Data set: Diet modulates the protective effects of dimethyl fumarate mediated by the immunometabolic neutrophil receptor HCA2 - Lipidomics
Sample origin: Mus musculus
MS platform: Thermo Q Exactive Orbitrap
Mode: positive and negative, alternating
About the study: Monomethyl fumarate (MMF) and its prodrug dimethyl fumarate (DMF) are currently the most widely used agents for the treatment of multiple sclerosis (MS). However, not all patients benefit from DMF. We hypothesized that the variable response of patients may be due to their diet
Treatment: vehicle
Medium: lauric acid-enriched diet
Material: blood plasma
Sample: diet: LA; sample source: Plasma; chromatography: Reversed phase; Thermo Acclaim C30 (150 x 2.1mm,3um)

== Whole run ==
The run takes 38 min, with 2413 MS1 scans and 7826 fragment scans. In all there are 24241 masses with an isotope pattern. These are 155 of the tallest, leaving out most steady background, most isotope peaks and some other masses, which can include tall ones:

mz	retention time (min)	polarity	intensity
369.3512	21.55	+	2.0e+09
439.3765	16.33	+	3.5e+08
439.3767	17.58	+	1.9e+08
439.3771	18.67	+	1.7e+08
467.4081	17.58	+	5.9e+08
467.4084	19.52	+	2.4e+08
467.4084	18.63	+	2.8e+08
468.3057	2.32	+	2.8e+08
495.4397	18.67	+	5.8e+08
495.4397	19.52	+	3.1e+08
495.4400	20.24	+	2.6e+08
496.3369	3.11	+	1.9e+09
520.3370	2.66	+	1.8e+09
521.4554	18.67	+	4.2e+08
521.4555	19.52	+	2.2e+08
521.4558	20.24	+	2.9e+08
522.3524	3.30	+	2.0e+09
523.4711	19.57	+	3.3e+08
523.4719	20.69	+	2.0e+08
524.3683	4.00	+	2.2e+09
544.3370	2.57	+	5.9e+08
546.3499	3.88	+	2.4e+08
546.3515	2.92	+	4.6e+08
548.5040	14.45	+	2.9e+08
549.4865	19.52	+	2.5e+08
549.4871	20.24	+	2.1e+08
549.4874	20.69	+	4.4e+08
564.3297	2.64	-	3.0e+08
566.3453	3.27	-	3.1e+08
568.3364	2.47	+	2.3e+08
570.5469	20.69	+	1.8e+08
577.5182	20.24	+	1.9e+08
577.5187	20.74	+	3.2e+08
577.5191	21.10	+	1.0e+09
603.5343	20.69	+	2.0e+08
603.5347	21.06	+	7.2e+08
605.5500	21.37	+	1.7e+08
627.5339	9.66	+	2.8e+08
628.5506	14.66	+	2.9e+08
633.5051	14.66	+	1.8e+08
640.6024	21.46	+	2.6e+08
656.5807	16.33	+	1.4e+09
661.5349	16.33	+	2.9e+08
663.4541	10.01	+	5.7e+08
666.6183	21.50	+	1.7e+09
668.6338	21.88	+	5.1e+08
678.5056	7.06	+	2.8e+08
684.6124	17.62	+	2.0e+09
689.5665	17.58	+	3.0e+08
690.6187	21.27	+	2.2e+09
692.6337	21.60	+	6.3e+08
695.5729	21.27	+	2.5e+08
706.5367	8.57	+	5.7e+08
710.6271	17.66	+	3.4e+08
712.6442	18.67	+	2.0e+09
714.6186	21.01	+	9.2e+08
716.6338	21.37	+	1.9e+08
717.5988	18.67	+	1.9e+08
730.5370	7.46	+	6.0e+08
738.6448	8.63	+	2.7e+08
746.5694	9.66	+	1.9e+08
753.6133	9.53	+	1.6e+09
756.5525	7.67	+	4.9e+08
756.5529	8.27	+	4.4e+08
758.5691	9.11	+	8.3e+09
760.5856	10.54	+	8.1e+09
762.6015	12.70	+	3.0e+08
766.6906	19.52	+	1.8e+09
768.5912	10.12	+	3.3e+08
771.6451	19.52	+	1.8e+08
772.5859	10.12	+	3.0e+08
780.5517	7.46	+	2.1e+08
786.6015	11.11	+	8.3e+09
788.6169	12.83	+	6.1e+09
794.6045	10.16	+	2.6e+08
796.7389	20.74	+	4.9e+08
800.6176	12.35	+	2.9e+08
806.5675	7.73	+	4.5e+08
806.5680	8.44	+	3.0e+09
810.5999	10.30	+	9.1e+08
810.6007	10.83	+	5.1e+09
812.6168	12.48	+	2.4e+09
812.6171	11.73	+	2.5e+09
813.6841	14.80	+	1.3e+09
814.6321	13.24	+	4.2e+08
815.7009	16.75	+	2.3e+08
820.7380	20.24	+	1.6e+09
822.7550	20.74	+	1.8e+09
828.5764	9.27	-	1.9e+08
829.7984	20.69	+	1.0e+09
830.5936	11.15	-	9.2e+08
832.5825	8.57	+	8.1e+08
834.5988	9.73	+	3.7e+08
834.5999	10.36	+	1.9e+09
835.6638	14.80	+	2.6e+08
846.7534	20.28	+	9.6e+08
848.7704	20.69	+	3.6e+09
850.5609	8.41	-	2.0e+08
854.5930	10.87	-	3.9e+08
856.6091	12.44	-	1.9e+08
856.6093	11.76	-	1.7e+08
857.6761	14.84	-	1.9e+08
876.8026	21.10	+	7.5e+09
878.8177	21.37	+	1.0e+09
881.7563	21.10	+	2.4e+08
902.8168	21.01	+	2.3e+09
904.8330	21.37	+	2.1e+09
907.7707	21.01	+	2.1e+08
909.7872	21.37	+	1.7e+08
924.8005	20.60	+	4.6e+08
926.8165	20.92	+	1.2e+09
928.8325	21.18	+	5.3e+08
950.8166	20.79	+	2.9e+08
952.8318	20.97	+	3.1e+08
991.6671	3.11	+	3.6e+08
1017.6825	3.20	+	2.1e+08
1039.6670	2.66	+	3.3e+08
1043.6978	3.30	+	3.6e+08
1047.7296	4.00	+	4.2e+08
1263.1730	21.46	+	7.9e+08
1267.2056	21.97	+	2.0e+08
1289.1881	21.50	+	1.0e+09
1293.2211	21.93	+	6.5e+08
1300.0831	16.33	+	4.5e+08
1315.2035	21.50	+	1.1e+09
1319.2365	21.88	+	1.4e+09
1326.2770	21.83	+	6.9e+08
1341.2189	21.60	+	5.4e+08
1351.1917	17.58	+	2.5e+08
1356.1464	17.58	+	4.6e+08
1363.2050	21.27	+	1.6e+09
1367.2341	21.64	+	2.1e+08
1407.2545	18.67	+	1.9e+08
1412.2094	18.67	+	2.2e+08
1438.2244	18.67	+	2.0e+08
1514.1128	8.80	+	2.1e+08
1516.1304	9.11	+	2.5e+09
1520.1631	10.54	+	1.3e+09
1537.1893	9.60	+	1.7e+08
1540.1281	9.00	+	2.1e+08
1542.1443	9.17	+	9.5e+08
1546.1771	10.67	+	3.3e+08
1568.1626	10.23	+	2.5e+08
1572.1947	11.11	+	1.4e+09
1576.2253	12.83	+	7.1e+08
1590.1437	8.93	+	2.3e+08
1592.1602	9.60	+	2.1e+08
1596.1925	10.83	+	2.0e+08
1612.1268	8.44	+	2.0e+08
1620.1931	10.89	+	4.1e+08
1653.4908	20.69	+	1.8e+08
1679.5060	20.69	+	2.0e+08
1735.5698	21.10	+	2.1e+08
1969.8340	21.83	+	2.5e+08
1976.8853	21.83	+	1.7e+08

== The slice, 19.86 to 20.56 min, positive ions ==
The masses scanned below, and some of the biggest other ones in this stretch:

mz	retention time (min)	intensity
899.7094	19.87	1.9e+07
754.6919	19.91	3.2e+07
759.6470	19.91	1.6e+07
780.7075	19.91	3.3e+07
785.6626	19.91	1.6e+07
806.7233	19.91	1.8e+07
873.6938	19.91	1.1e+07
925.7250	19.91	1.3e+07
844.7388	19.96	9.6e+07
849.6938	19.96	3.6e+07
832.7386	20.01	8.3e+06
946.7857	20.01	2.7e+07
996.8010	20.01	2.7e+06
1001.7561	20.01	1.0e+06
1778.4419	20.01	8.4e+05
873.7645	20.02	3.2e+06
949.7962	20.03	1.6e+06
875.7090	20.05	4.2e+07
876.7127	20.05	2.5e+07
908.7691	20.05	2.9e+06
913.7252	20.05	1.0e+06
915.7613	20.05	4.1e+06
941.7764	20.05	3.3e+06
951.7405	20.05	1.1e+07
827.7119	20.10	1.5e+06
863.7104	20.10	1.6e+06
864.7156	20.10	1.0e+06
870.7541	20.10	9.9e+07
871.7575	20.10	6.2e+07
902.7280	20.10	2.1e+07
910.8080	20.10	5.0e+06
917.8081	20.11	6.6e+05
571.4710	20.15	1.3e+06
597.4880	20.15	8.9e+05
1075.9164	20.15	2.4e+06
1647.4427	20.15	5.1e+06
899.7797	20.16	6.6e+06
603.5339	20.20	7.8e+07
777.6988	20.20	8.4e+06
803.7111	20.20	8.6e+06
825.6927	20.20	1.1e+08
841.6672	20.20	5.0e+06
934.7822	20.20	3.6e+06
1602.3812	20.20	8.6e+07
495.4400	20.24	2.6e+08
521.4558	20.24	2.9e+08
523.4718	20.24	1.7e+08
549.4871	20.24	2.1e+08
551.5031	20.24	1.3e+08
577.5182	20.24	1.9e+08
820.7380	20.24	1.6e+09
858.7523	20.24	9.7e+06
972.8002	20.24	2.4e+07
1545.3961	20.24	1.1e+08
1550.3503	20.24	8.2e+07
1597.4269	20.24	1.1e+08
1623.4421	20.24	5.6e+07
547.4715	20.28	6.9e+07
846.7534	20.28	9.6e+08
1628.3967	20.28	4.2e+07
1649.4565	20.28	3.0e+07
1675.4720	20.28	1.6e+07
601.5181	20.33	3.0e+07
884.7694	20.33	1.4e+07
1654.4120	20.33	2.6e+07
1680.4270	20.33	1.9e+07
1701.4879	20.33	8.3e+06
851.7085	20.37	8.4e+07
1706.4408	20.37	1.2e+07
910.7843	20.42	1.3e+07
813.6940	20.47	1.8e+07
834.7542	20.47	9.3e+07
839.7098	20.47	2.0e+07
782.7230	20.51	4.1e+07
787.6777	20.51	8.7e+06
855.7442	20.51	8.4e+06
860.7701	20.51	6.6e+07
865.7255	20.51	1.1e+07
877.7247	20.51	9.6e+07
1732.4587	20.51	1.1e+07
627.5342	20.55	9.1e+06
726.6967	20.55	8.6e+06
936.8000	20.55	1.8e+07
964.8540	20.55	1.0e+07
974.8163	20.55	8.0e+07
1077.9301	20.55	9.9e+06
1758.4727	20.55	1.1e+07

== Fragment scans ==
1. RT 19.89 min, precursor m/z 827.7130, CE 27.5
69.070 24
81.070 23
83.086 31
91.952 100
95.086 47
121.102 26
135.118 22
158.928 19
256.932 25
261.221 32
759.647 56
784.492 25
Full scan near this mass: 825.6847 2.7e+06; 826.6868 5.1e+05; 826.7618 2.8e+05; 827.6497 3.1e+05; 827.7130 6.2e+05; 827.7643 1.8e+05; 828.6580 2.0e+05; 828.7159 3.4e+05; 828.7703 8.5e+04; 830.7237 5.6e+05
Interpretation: Best ion formula, uncertain: C53H95O6+. This ion alone may not settle the call. (p = 0.79)

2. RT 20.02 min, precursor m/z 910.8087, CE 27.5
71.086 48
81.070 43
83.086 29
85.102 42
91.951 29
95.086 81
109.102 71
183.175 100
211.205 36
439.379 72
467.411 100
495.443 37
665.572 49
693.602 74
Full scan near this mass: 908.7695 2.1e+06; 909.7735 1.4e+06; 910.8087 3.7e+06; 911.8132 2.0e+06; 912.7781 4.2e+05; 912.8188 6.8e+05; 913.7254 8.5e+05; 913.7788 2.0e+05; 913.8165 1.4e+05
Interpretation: Best ion formula, uncertain: C55H108NO8+.

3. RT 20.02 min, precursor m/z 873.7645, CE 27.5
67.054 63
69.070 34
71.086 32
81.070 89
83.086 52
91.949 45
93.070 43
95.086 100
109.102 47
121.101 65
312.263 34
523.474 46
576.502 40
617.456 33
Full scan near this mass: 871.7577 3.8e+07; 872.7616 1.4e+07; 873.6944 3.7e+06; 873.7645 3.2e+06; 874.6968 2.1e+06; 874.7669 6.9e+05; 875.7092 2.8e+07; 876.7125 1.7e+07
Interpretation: Ion formula C54H101N2O6+; adduct and structure open. This ion alone may not settle the call. (p = 0.98)

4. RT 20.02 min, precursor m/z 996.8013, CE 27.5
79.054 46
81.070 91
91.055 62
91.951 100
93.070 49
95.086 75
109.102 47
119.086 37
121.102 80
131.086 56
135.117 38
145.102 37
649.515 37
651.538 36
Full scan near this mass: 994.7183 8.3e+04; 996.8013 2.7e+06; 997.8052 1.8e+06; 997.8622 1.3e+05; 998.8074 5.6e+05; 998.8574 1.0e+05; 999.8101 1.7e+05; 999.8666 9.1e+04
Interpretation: Ion formula C65H106NO6+; adduct and structure open. (p = 0.98)

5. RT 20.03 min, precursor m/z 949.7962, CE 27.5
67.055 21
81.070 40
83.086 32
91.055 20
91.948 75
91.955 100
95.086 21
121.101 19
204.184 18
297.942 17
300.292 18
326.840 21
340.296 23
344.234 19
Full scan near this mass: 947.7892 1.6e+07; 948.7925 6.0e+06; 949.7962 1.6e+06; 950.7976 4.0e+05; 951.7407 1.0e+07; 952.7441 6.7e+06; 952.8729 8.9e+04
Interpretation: Best ion formula, uncertain: C60H105N2O6+. This ion alone may not settle the call. Some main peaks are unassigned, so the spectrum may be mixed.

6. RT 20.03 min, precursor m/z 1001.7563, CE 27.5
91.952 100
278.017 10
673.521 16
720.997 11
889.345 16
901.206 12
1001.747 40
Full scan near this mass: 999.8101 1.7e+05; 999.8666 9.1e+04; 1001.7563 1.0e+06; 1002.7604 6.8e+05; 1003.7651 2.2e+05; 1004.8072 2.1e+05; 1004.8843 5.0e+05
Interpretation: Ion formula C65H102NaO6+; adduct and structure open. This ion alone may not settle the call. Some main peaks are unassigned, so the spectrum may be mixed.

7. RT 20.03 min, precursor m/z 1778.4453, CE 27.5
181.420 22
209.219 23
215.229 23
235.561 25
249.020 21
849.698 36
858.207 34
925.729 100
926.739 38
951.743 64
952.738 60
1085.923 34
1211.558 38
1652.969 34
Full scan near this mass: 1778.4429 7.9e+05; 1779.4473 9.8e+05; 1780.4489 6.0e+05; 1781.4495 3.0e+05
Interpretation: Best ion formula, uncertain: C116H193O12+. This ion alone may not settle the call. Some main peaks are unassigned, so the spectrum may be mixed.

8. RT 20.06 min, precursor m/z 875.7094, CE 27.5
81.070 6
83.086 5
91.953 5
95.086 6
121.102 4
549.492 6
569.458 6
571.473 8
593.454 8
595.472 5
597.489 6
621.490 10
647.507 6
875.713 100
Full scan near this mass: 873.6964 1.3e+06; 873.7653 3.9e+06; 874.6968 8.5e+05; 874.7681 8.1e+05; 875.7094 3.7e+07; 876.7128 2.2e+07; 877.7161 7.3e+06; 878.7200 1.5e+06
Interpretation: C55H96NaO6+; most likely C55H96O6 as [M+Na]+. No structure assigned. This scan alone may not settle the call. (p = 0.86)

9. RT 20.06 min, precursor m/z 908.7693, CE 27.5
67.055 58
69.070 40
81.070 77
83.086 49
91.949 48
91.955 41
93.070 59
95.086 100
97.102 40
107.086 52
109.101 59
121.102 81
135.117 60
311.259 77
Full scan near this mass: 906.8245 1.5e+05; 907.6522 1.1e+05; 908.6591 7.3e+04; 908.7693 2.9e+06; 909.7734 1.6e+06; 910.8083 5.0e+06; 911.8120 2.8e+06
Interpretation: Ion formula C58H102NO6+; adduct and structure open. (p = 1.00) Class: Glycerolipids.

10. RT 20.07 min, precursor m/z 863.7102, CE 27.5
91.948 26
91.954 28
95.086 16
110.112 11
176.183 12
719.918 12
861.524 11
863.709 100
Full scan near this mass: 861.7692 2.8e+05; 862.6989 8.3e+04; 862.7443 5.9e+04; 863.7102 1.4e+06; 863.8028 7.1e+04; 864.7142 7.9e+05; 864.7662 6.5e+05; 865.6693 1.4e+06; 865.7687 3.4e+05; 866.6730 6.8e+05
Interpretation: Ion formula C54H96NaO6+; adduct and structure open. This scan alone may not settle the call.

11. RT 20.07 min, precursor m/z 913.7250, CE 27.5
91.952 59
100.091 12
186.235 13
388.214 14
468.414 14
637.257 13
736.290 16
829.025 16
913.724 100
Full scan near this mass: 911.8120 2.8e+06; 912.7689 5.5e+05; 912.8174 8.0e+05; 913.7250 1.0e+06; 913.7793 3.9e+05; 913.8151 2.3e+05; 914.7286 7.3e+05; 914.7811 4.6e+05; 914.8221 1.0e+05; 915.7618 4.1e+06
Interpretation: Best ion formula, uncertain: C58H98NaO6+. This ion alone may not settle the call. Some main peaks are unassigned, so the spectrum may be mixed.

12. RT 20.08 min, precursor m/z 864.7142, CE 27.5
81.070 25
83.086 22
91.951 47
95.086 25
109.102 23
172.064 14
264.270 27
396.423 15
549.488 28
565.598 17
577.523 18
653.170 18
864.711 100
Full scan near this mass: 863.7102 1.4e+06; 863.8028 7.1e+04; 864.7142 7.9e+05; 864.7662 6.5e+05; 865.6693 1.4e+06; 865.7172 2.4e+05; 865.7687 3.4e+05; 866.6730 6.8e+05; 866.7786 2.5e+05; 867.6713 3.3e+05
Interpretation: Best ion formula, uncertain: C54H96NaO6+. What was isolated is the M+1 isotope of that ion. (p = 0.89)

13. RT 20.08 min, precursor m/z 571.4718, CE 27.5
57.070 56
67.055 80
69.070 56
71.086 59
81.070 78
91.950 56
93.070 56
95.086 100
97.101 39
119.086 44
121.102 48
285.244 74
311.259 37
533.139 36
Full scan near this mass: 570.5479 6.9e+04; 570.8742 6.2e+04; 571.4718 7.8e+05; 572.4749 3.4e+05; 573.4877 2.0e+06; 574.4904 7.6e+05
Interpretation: Ion formula C35H64NaO4+; adduct and structure open. This ion alone may not settle the call. (p = 0.95)

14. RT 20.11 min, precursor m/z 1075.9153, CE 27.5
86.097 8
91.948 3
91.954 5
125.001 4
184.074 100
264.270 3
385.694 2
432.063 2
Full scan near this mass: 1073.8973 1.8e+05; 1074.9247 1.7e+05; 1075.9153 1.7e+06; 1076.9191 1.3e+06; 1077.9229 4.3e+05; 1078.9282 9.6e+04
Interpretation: Tentatively CCCCCC=CCC=CCCCCCCCCCCCC(=O)NC(COP(=O)([O-])OCC[N+](C)(C)C)C(C=CCCCCCCCCCCCCC)OC(=O)CCCCCCCCCC=CCCCCCCCC or a related isomer (C65H123N2O7P, [M+H]+). (p = 0.51)

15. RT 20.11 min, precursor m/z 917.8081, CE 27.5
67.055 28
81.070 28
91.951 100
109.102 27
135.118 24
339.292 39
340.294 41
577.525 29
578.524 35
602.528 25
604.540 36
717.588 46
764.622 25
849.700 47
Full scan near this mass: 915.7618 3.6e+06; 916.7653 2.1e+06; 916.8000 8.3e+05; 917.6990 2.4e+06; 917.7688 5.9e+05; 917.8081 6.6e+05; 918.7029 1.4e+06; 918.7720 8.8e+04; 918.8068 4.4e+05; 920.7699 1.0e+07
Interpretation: Fragments with one fitting formula: 135.118 C10H15+, 109.102 C8H13+, 81.070 C6H9+, 67.055 C5H7+. The spectrum may be mixed.

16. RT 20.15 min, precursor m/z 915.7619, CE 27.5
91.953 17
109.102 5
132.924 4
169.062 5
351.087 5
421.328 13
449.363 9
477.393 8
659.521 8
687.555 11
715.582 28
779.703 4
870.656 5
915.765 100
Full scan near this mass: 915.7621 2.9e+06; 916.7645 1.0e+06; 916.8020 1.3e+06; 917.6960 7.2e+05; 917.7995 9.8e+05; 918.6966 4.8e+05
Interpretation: Best ion formula, uncertain: C55H104NaO8+.

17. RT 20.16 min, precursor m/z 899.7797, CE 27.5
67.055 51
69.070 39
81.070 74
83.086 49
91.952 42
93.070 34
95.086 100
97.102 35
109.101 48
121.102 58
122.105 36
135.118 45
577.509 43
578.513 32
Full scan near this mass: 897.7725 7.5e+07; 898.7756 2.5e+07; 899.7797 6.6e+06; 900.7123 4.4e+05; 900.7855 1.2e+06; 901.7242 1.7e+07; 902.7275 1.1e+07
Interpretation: Best ion formula, uncertain: C56H103N2O6+. This ion alone may not settle the call. (p = 0.85)

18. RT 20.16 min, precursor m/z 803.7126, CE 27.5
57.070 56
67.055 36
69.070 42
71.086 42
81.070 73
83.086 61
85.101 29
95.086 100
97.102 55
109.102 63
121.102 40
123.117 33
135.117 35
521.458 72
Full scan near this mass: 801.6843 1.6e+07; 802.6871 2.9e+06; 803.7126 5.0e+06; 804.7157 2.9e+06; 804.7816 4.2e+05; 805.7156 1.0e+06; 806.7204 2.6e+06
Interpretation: C51H95O6+; most likely C51H94O6 as [M+H]+. No structure assigned. (p = 0.94)

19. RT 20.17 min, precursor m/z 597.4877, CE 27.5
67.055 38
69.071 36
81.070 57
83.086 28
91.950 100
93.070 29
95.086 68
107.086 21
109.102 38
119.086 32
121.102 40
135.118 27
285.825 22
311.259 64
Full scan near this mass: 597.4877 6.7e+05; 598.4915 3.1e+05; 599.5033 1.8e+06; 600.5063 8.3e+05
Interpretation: Fragments with one fitting formula: 121.102 C9H13+, 109.102 C8H13+, 95.086 C7H11+, 81.070 C6H9+, 67.055 C5H7+.

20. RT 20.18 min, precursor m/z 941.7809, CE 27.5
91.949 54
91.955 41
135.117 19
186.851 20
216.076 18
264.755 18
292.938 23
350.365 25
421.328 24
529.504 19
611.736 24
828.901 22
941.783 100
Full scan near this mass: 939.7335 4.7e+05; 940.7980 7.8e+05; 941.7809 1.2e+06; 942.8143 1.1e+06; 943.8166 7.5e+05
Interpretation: Best ion formula, uncertain: C57H106NaO8+. This ion alone may not settle the call.

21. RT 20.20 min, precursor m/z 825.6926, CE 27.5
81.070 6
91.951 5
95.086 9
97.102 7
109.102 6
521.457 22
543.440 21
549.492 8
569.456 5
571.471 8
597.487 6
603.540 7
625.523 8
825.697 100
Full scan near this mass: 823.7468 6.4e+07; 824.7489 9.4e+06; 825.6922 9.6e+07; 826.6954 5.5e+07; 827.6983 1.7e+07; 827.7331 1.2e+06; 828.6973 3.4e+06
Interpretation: Elutes with scan 18, and together they fit one molecule, C51H94O6, as [M+H]+ there and [M+Na]+ here. So this ion is probably C51H94NaO6+.

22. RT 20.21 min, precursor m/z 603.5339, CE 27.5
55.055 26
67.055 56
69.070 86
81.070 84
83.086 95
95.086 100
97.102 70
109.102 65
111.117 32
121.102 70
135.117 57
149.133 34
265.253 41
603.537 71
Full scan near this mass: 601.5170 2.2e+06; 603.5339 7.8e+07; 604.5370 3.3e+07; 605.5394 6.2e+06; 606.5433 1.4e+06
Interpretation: Ion formula C39H71O4+; adduct and structure open. (p = 1.00)

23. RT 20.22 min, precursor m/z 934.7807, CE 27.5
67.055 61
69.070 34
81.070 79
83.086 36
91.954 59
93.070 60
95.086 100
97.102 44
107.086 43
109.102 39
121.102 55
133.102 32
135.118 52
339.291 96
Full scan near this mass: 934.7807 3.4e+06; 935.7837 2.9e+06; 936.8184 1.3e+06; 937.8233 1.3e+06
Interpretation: Best ion formula, uncertain: C60H104NO6+. (p = 0.50)

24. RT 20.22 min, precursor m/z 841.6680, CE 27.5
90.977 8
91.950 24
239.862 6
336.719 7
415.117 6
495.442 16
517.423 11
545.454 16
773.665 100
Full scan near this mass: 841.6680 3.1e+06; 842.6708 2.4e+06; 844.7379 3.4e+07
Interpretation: Elutes with scan 18, and together they fit one molecule, C51H94O6, as [M+H]+ there and [M+K]+ here. The ion is then C51H94KO6+.

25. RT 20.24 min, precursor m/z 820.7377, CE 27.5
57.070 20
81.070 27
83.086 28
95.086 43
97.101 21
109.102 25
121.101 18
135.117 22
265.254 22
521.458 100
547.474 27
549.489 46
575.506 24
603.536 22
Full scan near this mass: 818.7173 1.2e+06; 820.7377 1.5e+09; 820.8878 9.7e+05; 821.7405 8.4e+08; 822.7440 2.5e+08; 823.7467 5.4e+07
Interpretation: Appears at about the same time as scan 18, and the two masses fit one molecule, C51H94O6, as [M+H]+ there and [M+NH4]+ here. Level 3: TG 48:2 | C51H94O6 | [M+NH4]+. Only the total of carbons and double bonds is known.

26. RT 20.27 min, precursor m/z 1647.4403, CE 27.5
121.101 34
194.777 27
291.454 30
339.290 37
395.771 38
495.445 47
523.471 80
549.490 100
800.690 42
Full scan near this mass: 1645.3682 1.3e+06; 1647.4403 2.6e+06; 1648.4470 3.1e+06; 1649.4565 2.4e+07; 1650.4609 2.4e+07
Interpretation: Ion formula C104H192NO12+; adduct and structure open. This ion alone may not settle the call. Some main peaks are unassigned, so the spectrum may be mixed.

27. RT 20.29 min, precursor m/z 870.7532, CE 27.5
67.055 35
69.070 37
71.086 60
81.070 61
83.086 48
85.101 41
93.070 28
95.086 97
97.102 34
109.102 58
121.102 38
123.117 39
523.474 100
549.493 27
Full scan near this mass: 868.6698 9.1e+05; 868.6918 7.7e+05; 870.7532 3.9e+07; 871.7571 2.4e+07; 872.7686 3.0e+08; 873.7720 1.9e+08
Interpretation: This mass peaks at the same time as that of scan 8, and together they fit one molecule, C55H96O6, as [M+Na]+ there and [M+NH4]+ here. The ion is then C55H100NO6+.

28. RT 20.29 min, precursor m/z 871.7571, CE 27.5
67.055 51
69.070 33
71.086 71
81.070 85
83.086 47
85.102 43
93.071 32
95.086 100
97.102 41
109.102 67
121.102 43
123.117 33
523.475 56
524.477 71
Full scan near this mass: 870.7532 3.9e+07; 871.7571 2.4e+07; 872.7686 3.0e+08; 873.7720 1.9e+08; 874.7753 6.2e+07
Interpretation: Best ion formula, uncertain: C55H100NO6+.

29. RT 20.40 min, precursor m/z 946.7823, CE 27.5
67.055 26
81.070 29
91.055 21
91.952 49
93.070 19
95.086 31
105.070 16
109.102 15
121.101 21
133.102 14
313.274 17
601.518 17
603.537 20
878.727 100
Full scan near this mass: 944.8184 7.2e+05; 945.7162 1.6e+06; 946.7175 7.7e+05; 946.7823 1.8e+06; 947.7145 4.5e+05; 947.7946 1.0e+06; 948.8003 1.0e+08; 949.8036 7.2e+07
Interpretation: Mass differences fit C5H8 to 878.727. Best ion formula, uncertain: C61H104NO6+. (p = 0.74) Class: Glycerolipids.

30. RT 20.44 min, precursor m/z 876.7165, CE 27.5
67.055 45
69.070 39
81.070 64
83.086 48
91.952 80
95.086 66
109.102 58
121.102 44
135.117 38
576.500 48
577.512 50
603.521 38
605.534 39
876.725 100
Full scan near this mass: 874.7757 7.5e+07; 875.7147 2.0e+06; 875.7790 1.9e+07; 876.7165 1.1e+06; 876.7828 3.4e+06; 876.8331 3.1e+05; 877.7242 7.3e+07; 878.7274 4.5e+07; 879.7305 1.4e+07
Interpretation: Fragments with one fitting formula: 109.102 C8H13+, 95.086 C7H11+, 83.086 C6H11+, 81.070 C6H9+, 67.055 C5H7+. The spectrum may be mixed.

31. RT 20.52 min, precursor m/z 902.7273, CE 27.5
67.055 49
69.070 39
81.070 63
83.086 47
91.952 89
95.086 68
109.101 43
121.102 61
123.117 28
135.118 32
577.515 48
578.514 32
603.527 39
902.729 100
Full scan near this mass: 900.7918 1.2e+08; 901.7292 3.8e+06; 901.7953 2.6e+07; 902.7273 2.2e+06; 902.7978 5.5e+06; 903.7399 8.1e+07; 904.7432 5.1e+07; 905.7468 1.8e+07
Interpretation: Fragments with one fitting formula: 121.102 C9H13+, 95.086 C7H11+, 83.086 C6H11+, 81.070 C6H9+, 67.055 C5H7+. The spectrum may be mixed.

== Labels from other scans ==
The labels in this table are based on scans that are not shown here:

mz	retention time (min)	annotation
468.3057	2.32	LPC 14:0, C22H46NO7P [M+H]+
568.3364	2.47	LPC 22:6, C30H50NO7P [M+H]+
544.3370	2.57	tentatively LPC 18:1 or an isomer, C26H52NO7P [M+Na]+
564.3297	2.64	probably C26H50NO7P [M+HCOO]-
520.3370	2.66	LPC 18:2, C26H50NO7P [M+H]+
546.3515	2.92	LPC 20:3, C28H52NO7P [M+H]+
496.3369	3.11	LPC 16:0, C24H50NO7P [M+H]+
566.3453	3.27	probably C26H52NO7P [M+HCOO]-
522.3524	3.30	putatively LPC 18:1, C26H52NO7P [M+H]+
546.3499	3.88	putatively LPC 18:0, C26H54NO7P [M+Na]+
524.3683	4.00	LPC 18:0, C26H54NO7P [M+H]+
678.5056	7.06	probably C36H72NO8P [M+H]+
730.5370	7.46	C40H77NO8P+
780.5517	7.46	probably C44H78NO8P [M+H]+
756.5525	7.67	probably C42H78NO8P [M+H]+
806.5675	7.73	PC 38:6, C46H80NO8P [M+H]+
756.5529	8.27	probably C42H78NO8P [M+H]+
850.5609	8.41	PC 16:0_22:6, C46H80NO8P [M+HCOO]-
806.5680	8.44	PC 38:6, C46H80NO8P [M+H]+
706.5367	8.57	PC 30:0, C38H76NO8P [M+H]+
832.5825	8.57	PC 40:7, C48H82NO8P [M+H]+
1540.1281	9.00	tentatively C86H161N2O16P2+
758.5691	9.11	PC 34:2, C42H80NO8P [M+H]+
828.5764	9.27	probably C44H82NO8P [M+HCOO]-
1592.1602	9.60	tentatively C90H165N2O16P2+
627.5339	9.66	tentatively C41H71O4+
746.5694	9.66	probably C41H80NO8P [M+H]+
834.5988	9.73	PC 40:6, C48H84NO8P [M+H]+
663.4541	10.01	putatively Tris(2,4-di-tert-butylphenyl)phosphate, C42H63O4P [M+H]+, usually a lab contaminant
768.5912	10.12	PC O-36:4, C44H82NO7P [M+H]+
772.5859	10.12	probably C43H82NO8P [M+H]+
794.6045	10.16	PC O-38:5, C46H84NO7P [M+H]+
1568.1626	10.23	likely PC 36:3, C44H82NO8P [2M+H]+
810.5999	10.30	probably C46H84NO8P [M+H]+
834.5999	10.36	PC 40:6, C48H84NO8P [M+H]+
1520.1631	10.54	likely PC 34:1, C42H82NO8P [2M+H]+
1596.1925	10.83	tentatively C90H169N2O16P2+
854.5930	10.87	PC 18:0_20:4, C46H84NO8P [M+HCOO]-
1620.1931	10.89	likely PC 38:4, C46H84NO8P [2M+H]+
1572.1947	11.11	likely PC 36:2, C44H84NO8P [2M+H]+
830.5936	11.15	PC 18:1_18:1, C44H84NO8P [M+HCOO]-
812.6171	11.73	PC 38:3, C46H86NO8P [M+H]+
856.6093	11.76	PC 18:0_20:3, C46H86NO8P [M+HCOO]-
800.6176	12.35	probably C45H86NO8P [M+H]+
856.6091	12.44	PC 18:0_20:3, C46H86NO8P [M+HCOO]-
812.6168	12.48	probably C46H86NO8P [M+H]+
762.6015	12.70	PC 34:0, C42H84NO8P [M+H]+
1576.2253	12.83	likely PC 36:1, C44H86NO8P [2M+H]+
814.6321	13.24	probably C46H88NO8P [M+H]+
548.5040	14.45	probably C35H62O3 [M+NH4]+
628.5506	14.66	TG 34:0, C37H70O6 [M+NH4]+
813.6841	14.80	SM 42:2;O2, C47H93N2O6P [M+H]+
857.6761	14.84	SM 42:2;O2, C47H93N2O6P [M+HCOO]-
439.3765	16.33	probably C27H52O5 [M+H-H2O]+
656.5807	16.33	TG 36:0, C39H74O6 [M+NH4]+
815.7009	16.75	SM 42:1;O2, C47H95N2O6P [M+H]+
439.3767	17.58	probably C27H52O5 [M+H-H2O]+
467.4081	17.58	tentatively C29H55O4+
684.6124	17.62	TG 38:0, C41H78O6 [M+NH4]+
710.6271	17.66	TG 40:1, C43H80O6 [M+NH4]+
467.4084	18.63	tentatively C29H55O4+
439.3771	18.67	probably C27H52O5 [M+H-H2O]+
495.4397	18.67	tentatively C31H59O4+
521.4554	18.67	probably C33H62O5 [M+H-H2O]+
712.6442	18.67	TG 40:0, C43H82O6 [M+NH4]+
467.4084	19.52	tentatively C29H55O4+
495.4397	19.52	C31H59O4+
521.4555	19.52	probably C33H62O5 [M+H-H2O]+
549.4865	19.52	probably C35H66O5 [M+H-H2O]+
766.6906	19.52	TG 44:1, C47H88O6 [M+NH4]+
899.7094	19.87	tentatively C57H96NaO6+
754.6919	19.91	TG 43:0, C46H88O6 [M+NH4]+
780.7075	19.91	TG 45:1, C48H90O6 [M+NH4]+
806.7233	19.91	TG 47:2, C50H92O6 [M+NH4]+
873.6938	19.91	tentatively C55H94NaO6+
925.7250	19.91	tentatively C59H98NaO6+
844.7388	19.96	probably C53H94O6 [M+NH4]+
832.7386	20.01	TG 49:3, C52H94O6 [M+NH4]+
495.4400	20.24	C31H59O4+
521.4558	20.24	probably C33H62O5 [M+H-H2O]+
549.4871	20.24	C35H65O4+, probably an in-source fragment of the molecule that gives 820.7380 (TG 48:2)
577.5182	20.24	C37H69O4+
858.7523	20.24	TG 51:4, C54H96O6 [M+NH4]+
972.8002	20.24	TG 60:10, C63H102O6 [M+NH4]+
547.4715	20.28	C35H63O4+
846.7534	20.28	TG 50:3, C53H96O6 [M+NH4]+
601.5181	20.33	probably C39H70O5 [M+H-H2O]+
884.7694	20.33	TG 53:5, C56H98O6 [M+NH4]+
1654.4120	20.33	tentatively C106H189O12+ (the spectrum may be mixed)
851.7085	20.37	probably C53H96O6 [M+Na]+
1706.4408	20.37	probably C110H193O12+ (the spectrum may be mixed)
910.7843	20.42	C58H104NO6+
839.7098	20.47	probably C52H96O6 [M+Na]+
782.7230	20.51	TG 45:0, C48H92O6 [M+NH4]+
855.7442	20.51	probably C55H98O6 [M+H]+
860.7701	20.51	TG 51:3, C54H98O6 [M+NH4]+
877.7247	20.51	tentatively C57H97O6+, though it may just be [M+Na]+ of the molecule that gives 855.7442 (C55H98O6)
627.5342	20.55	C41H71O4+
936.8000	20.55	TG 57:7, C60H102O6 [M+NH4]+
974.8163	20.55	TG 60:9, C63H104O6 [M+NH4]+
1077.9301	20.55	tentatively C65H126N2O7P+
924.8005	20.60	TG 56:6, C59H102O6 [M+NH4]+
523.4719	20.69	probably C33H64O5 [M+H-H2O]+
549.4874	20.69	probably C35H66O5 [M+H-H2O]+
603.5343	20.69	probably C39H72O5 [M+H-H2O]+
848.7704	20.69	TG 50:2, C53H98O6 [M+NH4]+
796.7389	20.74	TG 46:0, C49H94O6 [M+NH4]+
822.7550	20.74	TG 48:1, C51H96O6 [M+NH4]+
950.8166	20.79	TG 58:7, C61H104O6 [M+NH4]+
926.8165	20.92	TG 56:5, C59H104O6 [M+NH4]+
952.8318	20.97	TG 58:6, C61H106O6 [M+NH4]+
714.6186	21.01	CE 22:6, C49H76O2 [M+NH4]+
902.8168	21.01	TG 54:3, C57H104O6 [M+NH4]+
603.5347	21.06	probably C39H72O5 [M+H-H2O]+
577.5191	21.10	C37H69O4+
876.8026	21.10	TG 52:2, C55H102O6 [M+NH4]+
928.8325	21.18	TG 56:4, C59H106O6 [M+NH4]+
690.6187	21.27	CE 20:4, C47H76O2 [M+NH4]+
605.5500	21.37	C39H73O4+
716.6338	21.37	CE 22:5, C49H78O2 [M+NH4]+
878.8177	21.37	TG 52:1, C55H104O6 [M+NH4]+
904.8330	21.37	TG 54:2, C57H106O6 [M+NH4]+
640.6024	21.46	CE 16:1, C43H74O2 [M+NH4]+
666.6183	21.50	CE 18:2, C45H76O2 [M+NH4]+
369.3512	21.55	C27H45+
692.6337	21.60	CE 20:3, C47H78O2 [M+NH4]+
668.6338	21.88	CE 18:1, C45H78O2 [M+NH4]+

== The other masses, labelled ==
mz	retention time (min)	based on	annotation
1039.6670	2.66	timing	probably [2M+H]+ of the molecule that gives 520.3370 (LPC 18:2)
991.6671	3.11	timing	probably [2M+H]+ of the molecule that gives 496.3369 (LPC 16:0)
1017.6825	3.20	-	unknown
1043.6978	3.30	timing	probably [2M+H]+ of the molecule that gives 522.3524 (putatively LPC 18:1)
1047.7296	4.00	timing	probably [2M+H]+ of the molecule that gives 524.3683 (LPC 18:0)
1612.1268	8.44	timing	probably [2M+H]+ of the molecule that gives 806.5680 (PC 38:6)
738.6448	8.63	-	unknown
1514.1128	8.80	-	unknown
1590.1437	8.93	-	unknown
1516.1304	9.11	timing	probably [2M+H]+ of the molecule that gives 758.5691 (PC 34:2)
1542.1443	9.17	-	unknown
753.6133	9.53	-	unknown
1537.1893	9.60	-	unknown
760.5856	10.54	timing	probably [M+H]+ of the molecule that gives 1520.1631 (likely PC 34:1)
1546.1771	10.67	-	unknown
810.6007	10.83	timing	probably [M+H]+ of the molecule that gives 1620.1931 (likely PC 38:4)
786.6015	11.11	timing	probably [M+H]+ of the molecule that gives 1572.1947 (likely PC 36:2)
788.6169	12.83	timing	probably [M+H]+ of the molecule that gives 1576.2253 (likely PC 36:1)
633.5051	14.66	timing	probably [M+Na]+ of the molecule that gives 628.5506 (TG 34:0)
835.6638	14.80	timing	probably [M+Na]+ of the molecule that gives 813.6841 (SM 42:2;O2)
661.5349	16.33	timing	probably [M+Na]+ of the molecule that gives 656.5807 (TG 36:0)
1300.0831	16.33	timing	probably [2M+Na]+ of the molecule that gives 656.5807 (TG 36:0)
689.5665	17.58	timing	probably [M+Na]+ of the molecule that gives 684.6124 (TG 38:0)
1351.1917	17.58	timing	probably [2M+NH4]+ of the molecule that gives 684.6124 (TG 38:0)
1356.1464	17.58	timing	probably [2M+Na]+ of the molecule that gives 684.6124 (TG 38:0)
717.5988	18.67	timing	probably [M+Na]+ of the molecule that gives 712.6442 (TG 40:0)
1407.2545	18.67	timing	probably [2M+NH4]+ of the molecule that gives 712.6442 (TG 40:0)
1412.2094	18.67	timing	probably [2M+Na]+ of the molecule that gives 712.6442 (TG 40:0)
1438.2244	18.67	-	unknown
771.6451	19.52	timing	probably [M+Na]+ of the molecule that gives 766.6906 (TG 44:1)
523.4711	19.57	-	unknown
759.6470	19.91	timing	probably [M+Na]+ of the molecule that gives 754.6919 (TG 43:0)
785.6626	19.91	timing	probably [M+Na]+ of the molecule that gives 780.7075 (TG 45:1)
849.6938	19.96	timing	probably [M+Na]+ of the molecule that gives 844.7388 (C53H94O6)
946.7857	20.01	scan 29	tentatively C61H104NO6+
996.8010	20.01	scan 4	C65H106NO6+
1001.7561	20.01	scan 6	probably C65H102NaO6+ (the spectrum may be mixed)
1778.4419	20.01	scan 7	tentatively C116H193O12+ (the spectrum may be mixed)
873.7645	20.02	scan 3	probably C54H101N2O6+
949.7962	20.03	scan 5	tentatively C60H105N2O6+ (the spectrum may be mixed)
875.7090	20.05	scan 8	probably C55H96O6 [M+Na]+
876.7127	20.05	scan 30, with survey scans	probably an isotope peak of 875.7090
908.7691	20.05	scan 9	C58H102NO6+
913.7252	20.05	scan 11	tentatively C58H98NaO6+ (the spectrum may be mixed)
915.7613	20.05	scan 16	tentatively C55H104NaO8+
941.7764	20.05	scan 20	tentatively C57H106NaO8+
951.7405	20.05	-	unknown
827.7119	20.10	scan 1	tentatively C53H95O6+
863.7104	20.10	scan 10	probably C54H96NaO6+
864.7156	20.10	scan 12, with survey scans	probably an isotope peak of 863.7104
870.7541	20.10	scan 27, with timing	probably [M+NH4]+ of the molecule that gives 875.7090 (C55H96O6)
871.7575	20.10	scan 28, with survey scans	probably an isotope peak of 870.7541
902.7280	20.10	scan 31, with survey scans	probably an isotope peak of 901.7245
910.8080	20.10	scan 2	tentatively C55H108NO8+
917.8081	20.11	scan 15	unknown
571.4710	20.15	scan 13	probably C35H64NaO4+
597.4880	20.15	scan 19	unknown
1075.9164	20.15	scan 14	tentatively CCCCCC=CCC=CCCCCCCCCCCCC(=O)NC(COP(=O)([O-])OCC[N+](C)(C)C)C(C=CCCCCCCCCCCCCC)OC(=O)CCCCCCCCCC=CCCCCCCCC or an isomer, C65H123N2O7P [M+H]+
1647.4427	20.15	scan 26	probably C104H192NO12+ (the spectrum may be mixed)
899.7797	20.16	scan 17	tentatively C56H103N2O6+
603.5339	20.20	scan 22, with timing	C39H71O4+, probably an in-source fragment of the molecule that gives 820.7380 (TG 48:2)
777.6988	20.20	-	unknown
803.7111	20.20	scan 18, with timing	probably [M+H]+ of the molecule that gives 820.7380 (TG 48:2)
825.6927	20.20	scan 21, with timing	probably [M+Na]+ of the molecule that gives 820.7380 (TG 48:2)
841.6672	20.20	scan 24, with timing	probably [M+K]+ of the molecule that gives 820.7380 (TG 48:2)
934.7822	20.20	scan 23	tentatively C60H104NO6+
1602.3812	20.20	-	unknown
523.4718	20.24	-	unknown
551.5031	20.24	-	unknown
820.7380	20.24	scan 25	TG 48:2, C51H94O6 [M+NH4]+
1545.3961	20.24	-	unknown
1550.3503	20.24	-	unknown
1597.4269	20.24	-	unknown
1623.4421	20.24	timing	probably [2M+NH4]+ of the molecule that gives 820.7380 (TG 48:2)
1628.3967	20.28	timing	probably [2M+Na]+ of the molecule that gives 820.7380 (TG 48:2)
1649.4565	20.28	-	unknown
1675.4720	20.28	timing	probably [2M+NH4]+ of the molecule that gives 846.7534 (TG 50:3)
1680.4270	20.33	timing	probably [2M+Na]+ of the molecule that gives 846.7534 (TG 50:3)
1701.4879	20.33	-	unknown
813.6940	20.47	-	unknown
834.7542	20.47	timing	probably [M+NH4]+ of the molecule that gives 839.7098 (C52H96O6)
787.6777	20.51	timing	probably [M+Na]+ of the molecule that gives 782.7230 (TG 45:0)
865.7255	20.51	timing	probably [M+Na]+ of the molecule that gives 860.7701 (TG 51:3)
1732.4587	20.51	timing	probably [2M+Na]+ of the molecule that gives 855.7442 (C55H98O6)
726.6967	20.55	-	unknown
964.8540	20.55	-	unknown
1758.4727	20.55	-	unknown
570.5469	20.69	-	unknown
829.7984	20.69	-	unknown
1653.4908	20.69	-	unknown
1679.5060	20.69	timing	probably [2M+NH4]+ of the molecule that gives 848.7704 (TG 50:2)
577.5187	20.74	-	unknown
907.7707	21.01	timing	probably [M+Na]+ of the molecule that gives 902.8168 (TG 54:3)
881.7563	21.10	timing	probably [M+Na]+ of the molecule that gives 876.8026 (TG 52:2)
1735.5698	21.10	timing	probably [2M+NH4]+ of the molecule that gives 876.8026 (TG 52:2)
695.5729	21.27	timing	probably [M+Na]+ of the molecule that gives 690.6187 (CE 20:4)
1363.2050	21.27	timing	probably [2M+NH4]+ of the molecule that gives 690.6187 (CE 20:4)
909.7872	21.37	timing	probably [M+Na]+ of the molecule that gives 904.8330 (TG 54:2)
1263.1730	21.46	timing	probably [2M+NH4]+ of the molecule that gives 640.6024 (CE 16:1)
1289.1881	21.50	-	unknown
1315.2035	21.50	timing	probably [2M+NH4]+ of the molecule that gives 666.6183 (CE 18:2)
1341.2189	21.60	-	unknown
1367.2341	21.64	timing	probably [2M+NH4]+ of the molecule that gives 692.6337 (CE 20:3)
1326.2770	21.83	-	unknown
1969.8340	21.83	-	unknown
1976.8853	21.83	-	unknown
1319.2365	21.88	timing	probably [2M+NH4]+ of the molecule that gives 668.6338 (CE 18:1)
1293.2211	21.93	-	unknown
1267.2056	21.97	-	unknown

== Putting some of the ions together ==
- At 2.66 min, 2 masses probably come from one molecule, LPC 18:2 (C26H50NO7P): 520.3370 [M+H]+ and 1039.6670 [2M+H]+.
- At 3.11 min, 2 masses probably come from one molecule, LPC 16:0 (C24H50NO7P): 496.3369 [M+H]+ and 991.6671 [2M+H]+.
- At 3.30 min, 2 masses probably come from one molecule, putatively LPC 18:1 (C26H52NO7P): 522.3524 [M+H]+ and 1043.6978 [2M+H]+.
- At 4.00 min, 2 masses probably come from one molecule, LPC 18:0 (C26H54NO7P): 524.3683 [M+H]+ and 1047.7296 [2M+H]+.
- At 8.44 min, 2 masses probably come from one molecule, PC 38:6 (C46H80NO8P): 806.5680 [M+H]+ and 1612.1268 [2M+H]+.
- At 9.11 min, 2 masses probably come from one molecule, PC 34:2 (C42H80NO8P): 758.5691 [M+H]+ and 1516.1304 [2M+H]+.
- At 10.54 min, 2 masses probably come from one molecule, likely PC 34:1 (C42H82NO8P): 1520.1631 [2M+H]+ and 760.5856 [M+H]+.
- At 10.89 min, 2 masses probably come from one molecule, likely PC 38:4 (C46H84NO8P): 1620.1931 [2M+H]+ and 810.6007 [M+H]+.
- At 11.11 min, 2 masses probably come from one molecule, likely PC 36:2 (C44H84NO8P): 1572.1947 [2M+H]+ and 786.6015 [M+H]+.
- At 12.83 min, 2 masses probably come from one molecule, likely PC 36:1 (C44H86NO8P): 1576.2253 [2M+H]+ and 788.6169 [M+H]+.
- At 14.66 min, 2 masses probably come from one molecule, TG 34:0 (C37H70O6): 628.5506 [M+NH4]+ and 633.5051 [M+Na]+.
- At 14.80 min, 2 masses probably come from one molecule, SM 42:2;O2 (C47H93N2O6P): 813.6841 [M+H]+ and 835.6638 [M+Na]+.
- At 16.33 min, 3 masses probably come from one molecule, TG 36:0 (C39H74O6): 656.5807 [M+NH4]+, 661.5349 [M+Na]+ and 1300.0831 [2M+Na]+.
- At 17.62 min, 4 masses probably come from one molecule, TG 38:0 (C41H78O6): 684.6124 [M+NH4]+, 689.5665 [M+Na]+, 1356.1464 [2M+Na]+ and 1351.1917 [2M+NH4]+.
- At 18.67 min, 4 masses probably come from one molecule, TG 40:0 (C43H82O6): 712.6442 [M+NH4]+, 717.5988 [M+Na]+, 1412.2094 [2M+Na]+ and 1407.2545 [2M+NH4]+.
- At 19.52 min, 2 masses probably come from one molecule, TG 44:1 (C47H88O6): 766.6906 [M+NH4]+ and 771.6451 [M+Na]+.
- At 19.91 min, 2 masses probably come from one molecule, TG 45:1 (C48H90O6): 780.7075 [M+NH4]+ and 785.6626 [M+Na]+.
- At 19.91 min, 2 masses probably come from one molecule, TG 43:0 (C46H88O6): 754.6919 [M+NH4]+ and 759.6470 [M+Na]+.
- At 19.96 min, 2 masses probably come from one molecule, C53H94O6: 844.7388 [M+NH4]+ and 849.6938 [M+Na]+.
- At 20.05 min, 2 masses probably come from one molecule, C55H96O6: 875.7090 [M+Na]+ and 870.7541 [M+NH4]+.
- At 20.24 min, 8 masses probably come from one molecule, TG 48:2 (C51H94O6): 820.7380 [M+NH4]+, 803.7111 [M+H]+, 825.6927 [M+Na]+, 841.6672 [M+K]+, 1628.3967 [2M+Na]+, 1623.4421 [2M+NH4]+, 549.4871 fragment and 603.5339 fragment.
- At 20.28 min, 3 masses probably come from one molecule, TG 50:3 (C53H96O6): 846.7534 [M+NH4]+, 1680.4270 [2M+Na]+ and 1675.4720 [2M+NH4]+.
- At 20.47 min, 2 masses probably come from one molecule, C52H96O6: 839.7098 [M+Na]+ and 834.7542 [M+NH4]+.
- At 20.51 min, 2 masses probably come from one molecule, TG 51:3 (C54H98O6): 860.7701 [M+NH4]+ and 865.7255 [M+Na]+.
- At 20.51 min, 2 masses probably come from one molecule, TG 45:0 (C48H92O6): 782.7230 [M+NH4]+ and 787.6777 [M+Na]+.
- At 20.51 min, 2 masses probably come from one molecule, C55H98O6: 855.7442 [M+H]+ and 1732.4587 [2M+Na]+.
- At 20.69 min, 2 masses probably come from one molecule, TG 50:2 (C53H98O6): 848.7704 [M+NH4]+ and 1679.5060 [2M+NH4]+.
- At 21.01 min, 2 masses probably come from one molecule, TG 54:3 (C57H104O6): 902.8168 [M+NH4]+ and 907.7707 [M+Na]+.
- At 21.10 min, 3 masses probably come from one molecule, TG 52:2 (C55H102O6): 876.8026 [M+NH4]+, 881.7563 [M+Na]+ and 1735.5698 [2M+NH4]+.
- At 21.27 min, 3 masses probably come from one molecule, CE 20:4 (C47H76O2): 690.6187 [M+NH4]+, 695.5729 [M+Na]+ and 1363.2050 [2M+NH4]+.
- At 21.37 min, 2 masses probably come from one molecule, TG 54:2 (C57H106O6): 904.8330 [M+NH4]+ and 909.7872 [M+Na]+.
- At 21.46 min, 2 masses probably come from one molecule, CE 16:1 (C43H74O2): 640.6024 [M+NH4]+ and 1263.1730 [2M+NH4]+.
- At 21.50 min, 2 masses probably come from one molecule, CE 18:2 (C45H76O2): 666.6183 [M+NH4]+ and 1315.2035 [2M+NH4]+.
- At 21.60 min, 2 masses probably come from one molecule, CE 20:3 (C47H78O2): 692.6337 [M+NH4]+ and 1367.2341 [2M+NH4]+.
- At 21.88 min, 2 masses probably come from one molecule, CE 18:1 (C45H78O2): 668.6338 [M+NH4]+ and 1319.2365 [2M+NH4]+.